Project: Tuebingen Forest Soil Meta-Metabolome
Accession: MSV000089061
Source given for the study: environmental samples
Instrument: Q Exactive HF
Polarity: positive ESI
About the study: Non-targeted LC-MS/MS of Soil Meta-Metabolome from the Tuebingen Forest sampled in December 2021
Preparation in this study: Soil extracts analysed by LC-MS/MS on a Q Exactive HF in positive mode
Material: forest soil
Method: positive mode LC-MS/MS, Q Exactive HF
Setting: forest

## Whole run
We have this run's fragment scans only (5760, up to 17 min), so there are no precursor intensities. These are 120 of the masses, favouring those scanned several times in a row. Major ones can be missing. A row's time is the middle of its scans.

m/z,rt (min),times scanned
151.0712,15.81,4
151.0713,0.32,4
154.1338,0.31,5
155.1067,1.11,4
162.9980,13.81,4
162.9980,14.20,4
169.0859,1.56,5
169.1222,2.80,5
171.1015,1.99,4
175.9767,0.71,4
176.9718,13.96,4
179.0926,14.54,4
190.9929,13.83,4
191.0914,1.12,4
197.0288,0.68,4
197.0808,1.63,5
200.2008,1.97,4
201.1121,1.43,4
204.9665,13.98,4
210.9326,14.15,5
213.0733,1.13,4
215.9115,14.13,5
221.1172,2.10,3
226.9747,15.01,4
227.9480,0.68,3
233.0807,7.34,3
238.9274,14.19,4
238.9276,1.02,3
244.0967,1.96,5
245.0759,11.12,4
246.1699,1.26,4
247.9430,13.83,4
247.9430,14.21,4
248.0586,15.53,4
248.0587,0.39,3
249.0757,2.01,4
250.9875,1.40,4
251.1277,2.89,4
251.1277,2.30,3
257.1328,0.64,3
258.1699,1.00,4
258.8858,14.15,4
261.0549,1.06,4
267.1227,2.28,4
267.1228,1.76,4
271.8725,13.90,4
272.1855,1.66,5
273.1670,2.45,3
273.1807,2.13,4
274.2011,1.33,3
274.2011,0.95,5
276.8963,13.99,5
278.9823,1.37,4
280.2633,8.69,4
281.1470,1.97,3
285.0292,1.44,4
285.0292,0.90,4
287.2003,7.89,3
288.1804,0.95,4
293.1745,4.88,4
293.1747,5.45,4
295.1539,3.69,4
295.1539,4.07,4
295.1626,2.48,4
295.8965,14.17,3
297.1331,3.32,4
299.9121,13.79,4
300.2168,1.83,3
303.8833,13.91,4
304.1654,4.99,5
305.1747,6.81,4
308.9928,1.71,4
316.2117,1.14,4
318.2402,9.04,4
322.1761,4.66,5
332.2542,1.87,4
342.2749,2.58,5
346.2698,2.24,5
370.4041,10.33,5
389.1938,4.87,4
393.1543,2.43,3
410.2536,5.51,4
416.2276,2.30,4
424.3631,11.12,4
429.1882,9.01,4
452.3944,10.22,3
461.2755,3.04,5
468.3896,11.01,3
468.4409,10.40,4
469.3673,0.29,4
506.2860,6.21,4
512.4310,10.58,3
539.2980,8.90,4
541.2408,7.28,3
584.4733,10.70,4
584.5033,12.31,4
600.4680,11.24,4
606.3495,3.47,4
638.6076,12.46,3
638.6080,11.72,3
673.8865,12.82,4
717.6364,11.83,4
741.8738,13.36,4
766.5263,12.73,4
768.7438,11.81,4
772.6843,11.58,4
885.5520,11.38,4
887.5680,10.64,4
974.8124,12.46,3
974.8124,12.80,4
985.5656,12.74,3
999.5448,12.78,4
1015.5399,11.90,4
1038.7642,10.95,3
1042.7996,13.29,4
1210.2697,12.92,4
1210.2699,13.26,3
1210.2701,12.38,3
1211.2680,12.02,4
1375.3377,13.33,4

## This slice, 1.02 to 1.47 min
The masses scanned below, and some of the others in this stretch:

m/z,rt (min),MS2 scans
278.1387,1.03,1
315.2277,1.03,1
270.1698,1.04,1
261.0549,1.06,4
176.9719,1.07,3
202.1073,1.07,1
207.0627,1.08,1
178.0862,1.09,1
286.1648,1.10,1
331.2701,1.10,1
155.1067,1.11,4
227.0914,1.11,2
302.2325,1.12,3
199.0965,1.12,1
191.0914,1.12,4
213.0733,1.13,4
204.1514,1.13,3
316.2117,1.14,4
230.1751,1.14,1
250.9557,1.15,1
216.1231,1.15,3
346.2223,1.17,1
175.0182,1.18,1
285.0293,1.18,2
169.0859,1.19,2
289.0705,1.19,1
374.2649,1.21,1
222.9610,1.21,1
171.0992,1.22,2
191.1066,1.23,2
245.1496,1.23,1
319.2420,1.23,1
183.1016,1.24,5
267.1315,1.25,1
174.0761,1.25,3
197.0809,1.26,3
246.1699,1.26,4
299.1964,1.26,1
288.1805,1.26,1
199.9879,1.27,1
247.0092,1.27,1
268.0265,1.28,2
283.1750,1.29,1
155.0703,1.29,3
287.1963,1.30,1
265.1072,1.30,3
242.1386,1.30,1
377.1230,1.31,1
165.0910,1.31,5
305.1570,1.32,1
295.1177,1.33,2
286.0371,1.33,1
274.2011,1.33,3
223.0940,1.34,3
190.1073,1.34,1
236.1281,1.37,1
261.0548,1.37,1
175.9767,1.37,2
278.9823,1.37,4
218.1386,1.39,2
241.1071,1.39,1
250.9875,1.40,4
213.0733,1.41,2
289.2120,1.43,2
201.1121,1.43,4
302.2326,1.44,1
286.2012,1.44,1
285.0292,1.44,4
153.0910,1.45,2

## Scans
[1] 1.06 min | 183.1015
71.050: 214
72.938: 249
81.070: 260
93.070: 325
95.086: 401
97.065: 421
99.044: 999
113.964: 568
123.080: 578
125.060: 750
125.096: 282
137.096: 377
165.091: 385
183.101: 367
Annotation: The ion is C10H15O3+.
Annotated peaks:
  71.050: C4H7O+ (loss of C6H8O2)
  81.070: C6H9+ (loss of C4H6O3)
  93.070: C7H9+ (loss of C3H6O3)
  95.086: C7H11+ (loss of C3H4O3)
  97.065: C6H9O+ (loss of C4H6O2)
  99.044: C5H7O2+ (loss of C5H8O)
  125.060: C7H9O2+ (loss of C3H6O)
  125.096: C8H13O+ (loss of C2H2O2)
  137.096: C9H13O+ (loss of CH2O2)
  165.091: C10H13O2+ (loss of H2O)
  183.101: C10H15O3+ precursor

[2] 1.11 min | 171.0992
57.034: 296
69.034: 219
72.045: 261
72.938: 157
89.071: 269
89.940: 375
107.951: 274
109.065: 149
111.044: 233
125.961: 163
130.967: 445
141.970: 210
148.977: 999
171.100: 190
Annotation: Fragments with one fitting formula: 111.044 C6H7O2+. No confident formula. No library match.

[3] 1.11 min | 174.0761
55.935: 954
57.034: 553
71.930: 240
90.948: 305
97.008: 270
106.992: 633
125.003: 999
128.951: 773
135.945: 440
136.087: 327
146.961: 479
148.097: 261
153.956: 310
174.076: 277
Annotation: Ion formula probably C7H12NO4+. A better scan would help confirm this. Much of the strong signal is not assigned to this ion.

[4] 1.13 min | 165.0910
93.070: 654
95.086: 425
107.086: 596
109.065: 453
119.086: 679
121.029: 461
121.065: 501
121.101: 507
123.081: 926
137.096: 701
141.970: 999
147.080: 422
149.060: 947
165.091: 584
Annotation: Mass differences fit CO to 137.096, CH2O2 to 119.086. Fragments with one fitting formula: 137.096 C9H13O+, 121.065 C8H9O+, 119.086 C9H11+, 109.065 C7H9O+, 107.086 C8H11+, 95.086 C7H11+, 93.070 C7H9+. No confident formula. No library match.

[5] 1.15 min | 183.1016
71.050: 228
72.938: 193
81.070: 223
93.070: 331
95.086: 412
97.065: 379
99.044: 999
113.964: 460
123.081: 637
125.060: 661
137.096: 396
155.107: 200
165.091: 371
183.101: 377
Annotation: The ion is C10H15O3+.
Annotated peaks:
  71.050: C4H7O+ (loss of C6H8O2)
  81.070: C6H9+ (loss of C4H6O3)
  93.070: C7H9+ (loss of C3H6O3)
  95.086: C7H11+ (loss of C3H4O3)
  97.065: C6H9O+ (loss of C4H6O2)
  99.044: C5H7O2+ (loss of C5H8O)
  125.060: C7H9O2+ (loss of C3H6O)
  137.096: C9H13O+ (loss of CH2O2)
  155.107: C9H15O2+ (loss of CO)
  165.091: C10H13O2+ (loss of H2O)
  183.101: C10H15O3+ precursor

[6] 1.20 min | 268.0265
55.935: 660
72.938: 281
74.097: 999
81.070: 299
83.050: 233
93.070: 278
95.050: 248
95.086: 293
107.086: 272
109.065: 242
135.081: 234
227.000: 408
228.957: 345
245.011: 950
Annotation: Fragments with one fitting formula: 109.065 C7H9O+, 95.050 C6H7O+, 93.070 C7H9+, 83.050 C5H7O+. No confident formula. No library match.

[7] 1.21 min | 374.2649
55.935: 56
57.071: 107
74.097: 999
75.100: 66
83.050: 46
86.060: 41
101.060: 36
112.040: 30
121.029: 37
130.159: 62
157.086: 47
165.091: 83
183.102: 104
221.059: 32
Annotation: Fragments with one fitting formula: 130.159 C8H20N+, 74.097 C4H12N+. Candidate ion formulas, none certain: C18H36N3O5+, score 0.39. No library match.

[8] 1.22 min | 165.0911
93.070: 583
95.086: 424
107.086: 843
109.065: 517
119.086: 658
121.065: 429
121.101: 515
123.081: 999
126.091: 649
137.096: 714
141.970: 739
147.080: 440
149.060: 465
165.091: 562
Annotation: C10H13O2+; most likely C10H12O2 as [M+H]+. No structure assigned.
Possible structures for C10H12O2 [M+H]+ (probability):
  Eugenol, C=CCc1ccc(O)c(OC)c1 0.16
  p-Methoxy coumaryl alcohol, COc1ccc(C=CCO)cc1 0.07
  prop-2-enyl hepta-2,4,6-trienoate, C=CC=CC=CC(=O)OCC=C 0.03
  2,7-dimethylocta-2,4,6-trienedial, CC(C=O)=CC=CC=C(C)C=O 0.03
  not listed 0.71
Annotated peaks:
  93.070: C7H9+ (loss of C3H4O2)
  95.086: C7H11+ (loss of C3H2O2)
  107.086: C8H11+ (loss of C2H2O2)
  109.065: C7H9O+ (loss of C3H4O)
  119.086: C9H11+ (loss of CH2O2)
  121.065: C8H9O+ (loss of C2H4O)
  137.096: C9H13O+ (loss of CO)
  149.060: C9H9O2+ (loss of CH4)
  165.091: C10H13O2+ precursor

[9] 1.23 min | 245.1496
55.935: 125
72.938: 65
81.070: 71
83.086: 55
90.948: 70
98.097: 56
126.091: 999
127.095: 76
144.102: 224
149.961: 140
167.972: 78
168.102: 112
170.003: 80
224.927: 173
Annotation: The ion is C11H21N2O4+.
Annotated peaks:
  81.070: C6H9+ (loss of C5H12N2O4)
  83.086: C6H11+ (loss of C5H10N2O4)
  98.097: C6H12N+ (loss of C5H9NO4)
  126.091: C7H12NO+ (loss of C4H9NO3)
  144.102: C7H14NO2+ (loss of C4H7NO2)
  168.102: C9H14NO2+ (loss of C2H7NO2)

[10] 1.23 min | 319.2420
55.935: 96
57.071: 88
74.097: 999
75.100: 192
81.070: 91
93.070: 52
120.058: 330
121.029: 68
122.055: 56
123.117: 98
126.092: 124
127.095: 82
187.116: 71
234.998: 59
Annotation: Fragments with one fitting formula: 123.117 C9H15+, 93.070 C7H9+, 81.070 C6H9+, 74.097 C4H12N+. No confident formula. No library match.

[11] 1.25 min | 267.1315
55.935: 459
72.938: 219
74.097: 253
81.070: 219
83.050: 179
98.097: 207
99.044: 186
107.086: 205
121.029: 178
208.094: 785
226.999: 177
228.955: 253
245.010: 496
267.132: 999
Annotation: Ion formula probably C11H20N2NaO4+. Another ion of the same compound would help confirm this.
Annotated peaks:
  74.097: C4H12N+ (loss of C7H8NNaO4)
  81.070: C6H9+ (loss of C5H11N2NaO4)
  83.050: C5H7O+ (loss of C6H13N2NaO3)
  98.097: C6H12N+ (loss of C5H8NNaO4)
  99.044: C5H7O2+ (loss of C6H13N2NaO2)
  107.086: C8H11+ (loss of C3H9N2NaO4)
  121.029: C7H5O2+
  208.094: C9H15NNaO3+ (loss of C2H5NO)
  267.132: C11H20N2NaO4+ precursor

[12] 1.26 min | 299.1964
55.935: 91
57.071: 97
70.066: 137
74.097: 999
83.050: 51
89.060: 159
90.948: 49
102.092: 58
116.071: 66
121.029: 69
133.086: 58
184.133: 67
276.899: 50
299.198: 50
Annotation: C15H27N2O4+; most likely C15H26N2O4 as [M+H]+. No structure assigned.
Annotated peaks:
  57.071: C4H9+
  70.066: C4H8N+
  74.097: C4H12N+
  83.050: C5H7O+
  102.092: C5H12NO+ (loss of C10H15NO3)
  116.071: C5H10NO2+ (loss of C10H17NO2)
  121.029: C7H5O2+
  184.133: C10H18NO2+ (loss of C5H9NO2)
  299.198: C15H27N2O4+ precursor

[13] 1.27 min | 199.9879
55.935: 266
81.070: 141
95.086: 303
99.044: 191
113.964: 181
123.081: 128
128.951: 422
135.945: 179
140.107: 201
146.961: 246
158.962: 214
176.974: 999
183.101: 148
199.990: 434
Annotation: Likely inorganic or metal-containing ion. A better scan would help confirm this.

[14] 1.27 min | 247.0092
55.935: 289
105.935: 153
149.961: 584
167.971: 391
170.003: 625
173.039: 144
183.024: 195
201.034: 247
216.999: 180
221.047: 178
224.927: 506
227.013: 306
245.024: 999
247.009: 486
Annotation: Mass differences fit CH2O to 216.999. No confident formula. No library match.

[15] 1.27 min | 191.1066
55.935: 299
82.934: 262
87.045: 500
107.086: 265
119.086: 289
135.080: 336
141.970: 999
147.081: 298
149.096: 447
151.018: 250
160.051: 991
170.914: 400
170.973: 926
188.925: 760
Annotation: Ion formula probably C12H15O2+.

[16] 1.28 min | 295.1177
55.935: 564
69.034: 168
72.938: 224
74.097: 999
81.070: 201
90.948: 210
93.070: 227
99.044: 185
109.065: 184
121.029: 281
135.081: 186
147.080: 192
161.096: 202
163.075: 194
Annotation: C15H19O6+; most likely C15H18O6 as [M+H]+. No structure assigned.
Annotated peaks:
  69.034: C4H5O+
  81.070: C6H9+
  93.070: C7H9+
  99.044: C5H7O2+ (loss of C10H12O4)
  109.065: C7H9O+ (loss of C8H10O5)
  121.029: C7H5O2+ (loss of C8H14O4)
  161.096: C11H13O+ (loss of C4H6O5)
  163.075: C10H11O2+ (loss of C5H8O4)

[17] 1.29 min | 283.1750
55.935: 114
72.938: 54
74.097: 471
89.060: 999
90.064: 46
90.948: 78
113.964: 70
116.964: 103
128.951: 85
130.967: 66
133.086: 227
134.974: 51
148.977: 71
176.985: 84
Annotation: [M+H]+ of C12H26O7; best candidate, uncertain: Hexaethylene glycol, OCCOCCOCCOCCOCCOCCO. Class: Organooxygen compounds.
Possible structures for C12H26O7 [M+H]+ (probability):
  Hexaethylene glycol, OCCOCCOCCOCCOCCOCCO 0.62
  not listed 0.38
Annotated peaks:
  89.060: C4H9O2+ (loss of C8H18O5)

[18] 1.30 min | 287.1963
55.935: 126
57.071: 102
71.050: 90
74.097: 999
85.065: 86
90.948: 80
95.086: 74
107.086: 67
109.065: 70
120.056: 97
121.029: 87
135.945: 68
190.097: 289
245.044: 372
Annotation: Ion formula probably C14H27N2O4+.
Annotated peaks:
  57.071: C4H9+
  71.050: C4H7O+
  74.097: C4H12N+
  85.065: C5H9O+
  95.086: C7H11+ (loss of C7H16N2O4)
  107.086: C8H11+ (loss of C6H16N2O4)
  109.065: C7H9O+ (loss of C7H18N2O3)
  121.029: C7H5O2+

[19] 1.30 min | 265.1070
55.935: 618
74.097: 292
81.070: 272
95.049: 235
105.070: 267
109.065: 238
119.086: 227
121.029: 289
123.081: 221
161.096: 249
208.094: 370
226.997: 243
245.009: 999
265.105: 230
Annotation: Fragments with one fitting formula: 119.086 C9H11+, 109.065 C7H9O+, 105.070 C8H9+, 95.049 C6H7O+, 81.070 C6H9+, 74.097 C4H12N+. No confident formula. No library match.

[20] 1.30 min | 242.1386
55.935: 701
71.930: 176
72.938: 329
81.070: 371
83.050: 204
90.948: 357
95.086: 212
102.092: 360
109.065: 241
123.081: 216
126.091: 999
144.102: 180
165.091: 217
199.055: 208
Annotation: C12H20NO4+; most likely C12H19NO4 as [M+H]+. No structure assigned.
Annotated peaks:
  81.070: C6H9+ (loss of C6H11NO4)
  83.050: C5H7O+ (loss of C7H13NO3)
  95.086: C7H11+ (loss of C5H9NO4)
  102.092: C5H12NO+ (loss of C7H8O3)
  109.065: C7H9O+ (loss of C5H11NO3)
  126.091: C7H12NO+ (loss of C5H8O3)
  144.102: C7H14NO2+ (loss of C5H6O2)
  165.091: C10H13O2+ (loss of C2H7NO2)

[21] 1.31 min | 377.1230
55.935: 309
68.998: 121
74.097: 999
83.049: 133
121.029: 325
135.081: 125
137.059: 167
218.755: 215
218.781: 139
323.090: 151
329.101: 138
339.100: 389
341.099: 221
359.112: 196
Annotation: Ion formula probably C19H21O8+.

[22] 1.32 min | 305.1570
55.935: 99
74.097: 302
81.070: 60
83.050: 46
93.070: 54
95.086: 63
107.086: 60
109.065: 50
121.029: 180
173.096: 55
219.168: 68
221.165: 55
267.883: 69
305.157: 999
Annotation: Appears at about the same time as scan 17, and the two masses fit one molecule, C12H26O7, as [M+H]+ there and [M+Na]+ here. Without that clue: Fragments with one fitting formula: 109.065 C7H9O+, 107.086 C8H11+, 95.086 C7H11+, 93.070 C7H9+, 83.050 C5H7O+, 81.070 C6H9+, 74.097 C4H12N+. No confident formula. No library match.

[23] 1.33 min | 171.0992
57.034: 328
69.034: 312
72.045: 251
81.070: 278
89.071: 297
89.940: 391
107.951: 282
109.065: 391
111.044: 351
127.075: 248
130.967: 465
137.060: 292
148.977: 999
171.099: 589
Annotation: Fragments with one fitting formula: 127.075 C7H11O2+, 111.044 C6H7O2+. No confident formula. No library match.

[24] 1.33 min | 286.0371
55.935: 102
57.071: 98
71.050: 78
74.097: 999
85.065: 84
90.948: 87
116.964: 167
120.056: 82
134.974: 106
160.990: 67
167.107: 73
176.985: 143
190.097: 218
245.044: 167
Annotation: Fragments with one fitting formula: 120.056 C6H6N3+, 85.065 C5H9O+, 74.097 C4H12N+, 71.050 C4H7O+. No confident formula. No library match.

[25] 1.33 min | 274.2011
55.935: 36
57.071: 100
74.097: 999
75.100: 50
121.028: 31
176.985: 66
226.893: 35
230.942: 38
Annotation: The ion is C14H28NO4+.
Annotated peaks:
  57.071: C4H9+

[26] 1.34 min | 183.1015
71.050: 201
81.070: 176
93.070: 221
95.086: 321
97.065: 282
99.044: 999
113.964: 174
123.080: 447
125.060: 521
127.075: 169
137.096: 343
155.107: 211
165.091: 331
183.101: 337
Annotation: The ion is C10H15O3+.
Annotated peaks:
  71.050: C4H7O+ (loss of C6H8O2)
  81.070: C6H9+ (loss of C4H6O3)
  93.070: C7H9+ (loss of C3H6O3)
  95.086: C7H11+ (loss of C3H4O3)
  97.065: C6H9O+ (loss of C4H6O2)
  99.044: C5H7O2+ (loss of C5H8O)
  125.060: C7H9O2+ (loss of C3H6O)
  127.075: C7H11O2+ (loss of C3H4O)
  137.096: C9H13O+ (loss of CH2O2)
  155.107: C9H15O2+ (loss of CO)
  165.091: C10H13O2+ (loss of H2O)
  183.101: C10H15O3+ precursor

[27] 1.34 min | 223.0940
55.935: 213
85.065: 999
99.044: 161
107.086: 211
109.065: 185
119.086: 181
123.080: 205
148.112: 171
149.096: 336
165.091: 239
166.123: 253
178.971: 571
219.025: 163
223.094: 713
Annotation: C10H16NaO4+; most likely C10H16O4 as [M+Na]+. No structure assigned. Another ion of the same compound would help confirm this.
Annotated peaks:
  85.065: C5H9O+ (loss of C5H7NaO3)
  99.044: C5H7O2+ (loss of C5H9NaO2)
  107.086: C8H11+ (loss of C2H5NaO4)
  109.065: C7H9O+ (loss of C3H7NaO3)
  119.086: C9H11+
  165.091: C10H13O2+
  223.094: C10H16NaO4+ precursor

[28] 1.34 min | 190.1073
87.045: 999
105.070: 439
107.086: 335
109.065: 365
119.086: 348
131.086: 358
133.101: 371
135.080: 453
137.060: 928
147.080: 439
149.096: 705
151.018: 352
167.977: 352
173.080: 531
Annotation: The ion is C8H16NO4+. Much of the strong signal is not assigned to this ion.

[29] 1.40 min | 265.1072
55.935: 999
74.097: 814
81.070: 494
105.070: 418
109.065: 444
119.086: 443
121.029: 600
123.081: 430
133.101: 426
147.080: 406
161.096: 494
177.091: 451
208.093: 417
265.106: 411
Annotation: Ion formula probably C14H17O5+.
Annotated peaks:
  81.070: C6H9+ (loss of C8H8O5)
  105.070: C8H9+ (loss of C6H8O5)
  109.065: C7H9O+ (loss of C7H8O4)
  119.086: C9H11+ (loss of C5H6O5)
  121.029: C7H5O2+ (loss of C7H12O3)
  161.096: C11H13O+ (loss of C3H4O4)
  177.091: C11H13O2+ (loss of C3H4O3)
  265.106: C14H17O5+ precursor

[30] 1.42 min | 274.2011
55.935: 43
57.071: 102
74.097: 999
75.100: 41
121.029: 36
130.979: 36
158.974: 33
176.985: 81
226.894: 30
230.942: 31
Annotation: The ion is C14H28NO4+.
Annotated peaks:
  57.071: C4H9+

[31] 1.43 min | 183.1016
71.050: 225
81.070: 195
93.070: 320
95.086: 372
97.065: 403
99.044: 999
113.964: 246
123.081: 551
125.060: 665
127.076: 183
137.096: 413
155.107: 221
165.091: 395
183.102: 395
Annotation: The ion is C10H15O3+.
Annotated peaks:
  71.050: C4H7O+ (loss of C6H8O2)
  81.070: C6H9+ (loss of C4H6O3)
  93.070: C7H9+ (loss of C3H6O3)
  95.086: C7H11+ (loss of C3H4O3)
  97.065: C6H9O+ (loss of C4H6O2)
  99.044: C5H7O2+ (loss of C5H8O)
  125.060: C7H9O2+ (loss of C3H6O)
  127.076: C7H11O2+ (loss of C3H4O)
  137.096: C9H13O+ (loss of CH2O2)
  155.107: C9H15O2+ (loss of CO)
  165.091: C10H13O2+ (loss of H2O)
  183.102: C10H15O3+ precursor

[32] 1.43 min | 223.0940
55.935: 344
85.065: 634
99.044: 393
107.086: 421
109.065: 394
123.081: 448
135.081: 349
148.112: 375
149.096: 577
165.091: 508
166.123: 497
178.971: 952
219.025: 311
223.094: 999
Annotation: C10H16NaO4+; most likely C10H16O4 as [M+Na]+. No structure assigned. Another ion of the same compound would help confirm this.
Annotated peaks:
  85.065: C5H9O+ (loss of C5H7NaO3)
  99.044: C5H7O2+ (loss of C5H9NaO2)
  107.086: C8H11+ (loss of C2H5NaO4)
  109.065: C7H9O+ (loss of C3H7NaO3)
  165.091: C10H13O2+
  223.094: C10H16NaO4+ precursor

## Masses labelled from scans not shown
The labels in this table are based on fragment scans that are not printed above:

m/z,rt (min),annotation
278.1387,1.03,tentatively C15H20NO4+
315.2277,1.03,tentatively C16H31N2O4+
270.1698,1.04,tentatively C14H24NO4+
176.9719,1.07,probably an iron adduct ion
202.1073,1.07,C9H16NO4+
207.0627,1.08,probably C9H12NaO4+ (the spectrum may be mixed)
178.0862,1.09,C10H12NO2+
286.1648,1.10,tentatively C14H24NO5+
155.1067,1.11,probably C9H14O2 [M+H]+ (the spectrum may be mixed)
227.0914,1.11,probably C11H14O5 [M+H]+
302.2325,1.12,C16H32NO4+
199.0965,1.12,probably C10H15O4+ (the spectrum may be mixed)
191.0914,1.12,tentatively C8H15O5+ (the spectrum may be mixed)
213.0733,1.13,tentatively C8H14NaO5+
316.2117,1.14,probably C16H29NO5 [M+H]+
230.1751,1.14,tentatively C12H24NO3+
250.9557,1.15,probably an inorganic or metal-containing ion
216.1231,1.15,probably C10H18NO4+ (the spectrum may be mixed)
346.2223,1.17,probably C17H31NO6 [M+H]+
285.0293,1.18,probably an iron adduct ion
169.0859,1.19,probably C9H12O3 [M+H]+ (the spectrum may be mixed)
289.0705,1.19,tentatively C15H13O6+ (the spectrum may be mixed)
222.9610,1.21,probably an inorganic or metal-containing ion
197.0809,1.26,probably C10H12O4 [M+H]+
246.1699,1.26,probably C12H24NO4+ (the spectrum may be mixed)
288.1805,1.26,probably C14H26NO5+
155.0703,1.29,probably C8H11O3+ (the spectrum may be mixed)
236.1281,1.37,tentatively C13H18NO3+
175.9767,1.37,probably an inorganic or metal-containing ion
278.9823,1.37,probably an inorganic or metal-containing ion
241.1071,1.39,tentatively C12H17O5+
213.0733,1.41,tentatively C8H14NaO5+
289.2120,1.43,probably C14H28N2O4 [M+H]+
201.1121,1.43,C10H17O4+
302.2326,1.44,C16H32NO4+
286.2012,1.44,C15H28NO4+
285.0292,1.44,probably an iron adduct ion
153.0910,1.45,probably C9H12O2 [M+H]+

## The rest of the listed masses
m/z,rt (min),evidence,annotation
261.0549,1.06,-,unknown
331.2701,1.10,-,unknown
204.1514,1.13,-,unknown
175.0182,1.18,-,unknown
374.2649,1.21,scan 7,unknown
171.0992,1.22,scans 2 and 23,unknown
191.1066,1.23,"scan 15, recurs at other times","tentatively C12H15O2+ (perhaps background, or a peak's tail)"
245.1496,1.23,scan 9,C11H21N2O4+
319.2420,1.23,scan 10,unknown
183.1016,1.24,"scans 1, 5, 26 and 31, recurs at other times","C10H15O3+ (perhaps background, or a peak's tail)"
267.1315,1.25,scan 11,tentatively C11H20N2NaO4+
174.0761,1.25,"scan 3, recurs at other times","tentatively C7H12NO4+ (the spectrum may be mixed) (perhaps background, or a peak's tail)"
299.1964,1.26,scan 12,probably C15H26N2O4 [M+H]+
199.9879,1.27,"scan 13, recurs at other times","probably an inorganic or metal-containing ion (perhaps background, or a peak's tail)"
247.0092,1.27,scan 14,unknown
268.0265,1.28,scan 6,unknown
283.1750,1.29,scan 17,"tentatively Hexaethylene glycol, C12H26O7 [M+H]+, usually a lab contaminant"
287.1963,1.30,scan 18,tentatively C14H27N2O4+
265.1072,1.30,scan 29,tentatively C14H17O5+
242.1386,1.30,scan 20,probably C12H19NO4 [M+H]+
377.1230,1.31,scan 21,tentatively C19H21O8+
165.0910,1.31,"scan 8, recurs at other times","probably C10H12O2 [M+H]+ (perhaps background, or a peak's tail)"
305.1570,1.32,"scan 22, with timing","probably [M+Na]+ of the molecule that gives 283.1750 (tentatively Hexaethylene glycol), usually a lab contaminant"
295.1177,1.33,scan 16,probably C15H18O6 [M+H]+
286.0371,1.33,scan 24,unknown
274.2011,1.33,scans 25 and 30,C14H28NO4+
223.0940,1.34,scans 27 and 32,probably C10H16O4 [M+Na]+
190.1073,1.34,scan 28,probably C8H16NO4+ (the spectrum may be mixed)
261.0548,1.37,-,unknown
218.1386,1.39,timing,probably [M+NH4]+ of the molecule that gives 223.0940 (C10H16O4)
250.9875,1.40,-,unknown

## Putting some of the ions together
- At 1.29 min, 2 masses probably come from one molecule, tentatively Hexaethylene glycol (C12H26O7), usually a lab contaminant: 283.1750 [M+H]+ and 305.1570 [M+Na]+.
- At 1.34 min, 2 masses probably come from one molecule, C10H16O4: 223.0940 [M+Na]+ and 218.1386 [M+NH4]+.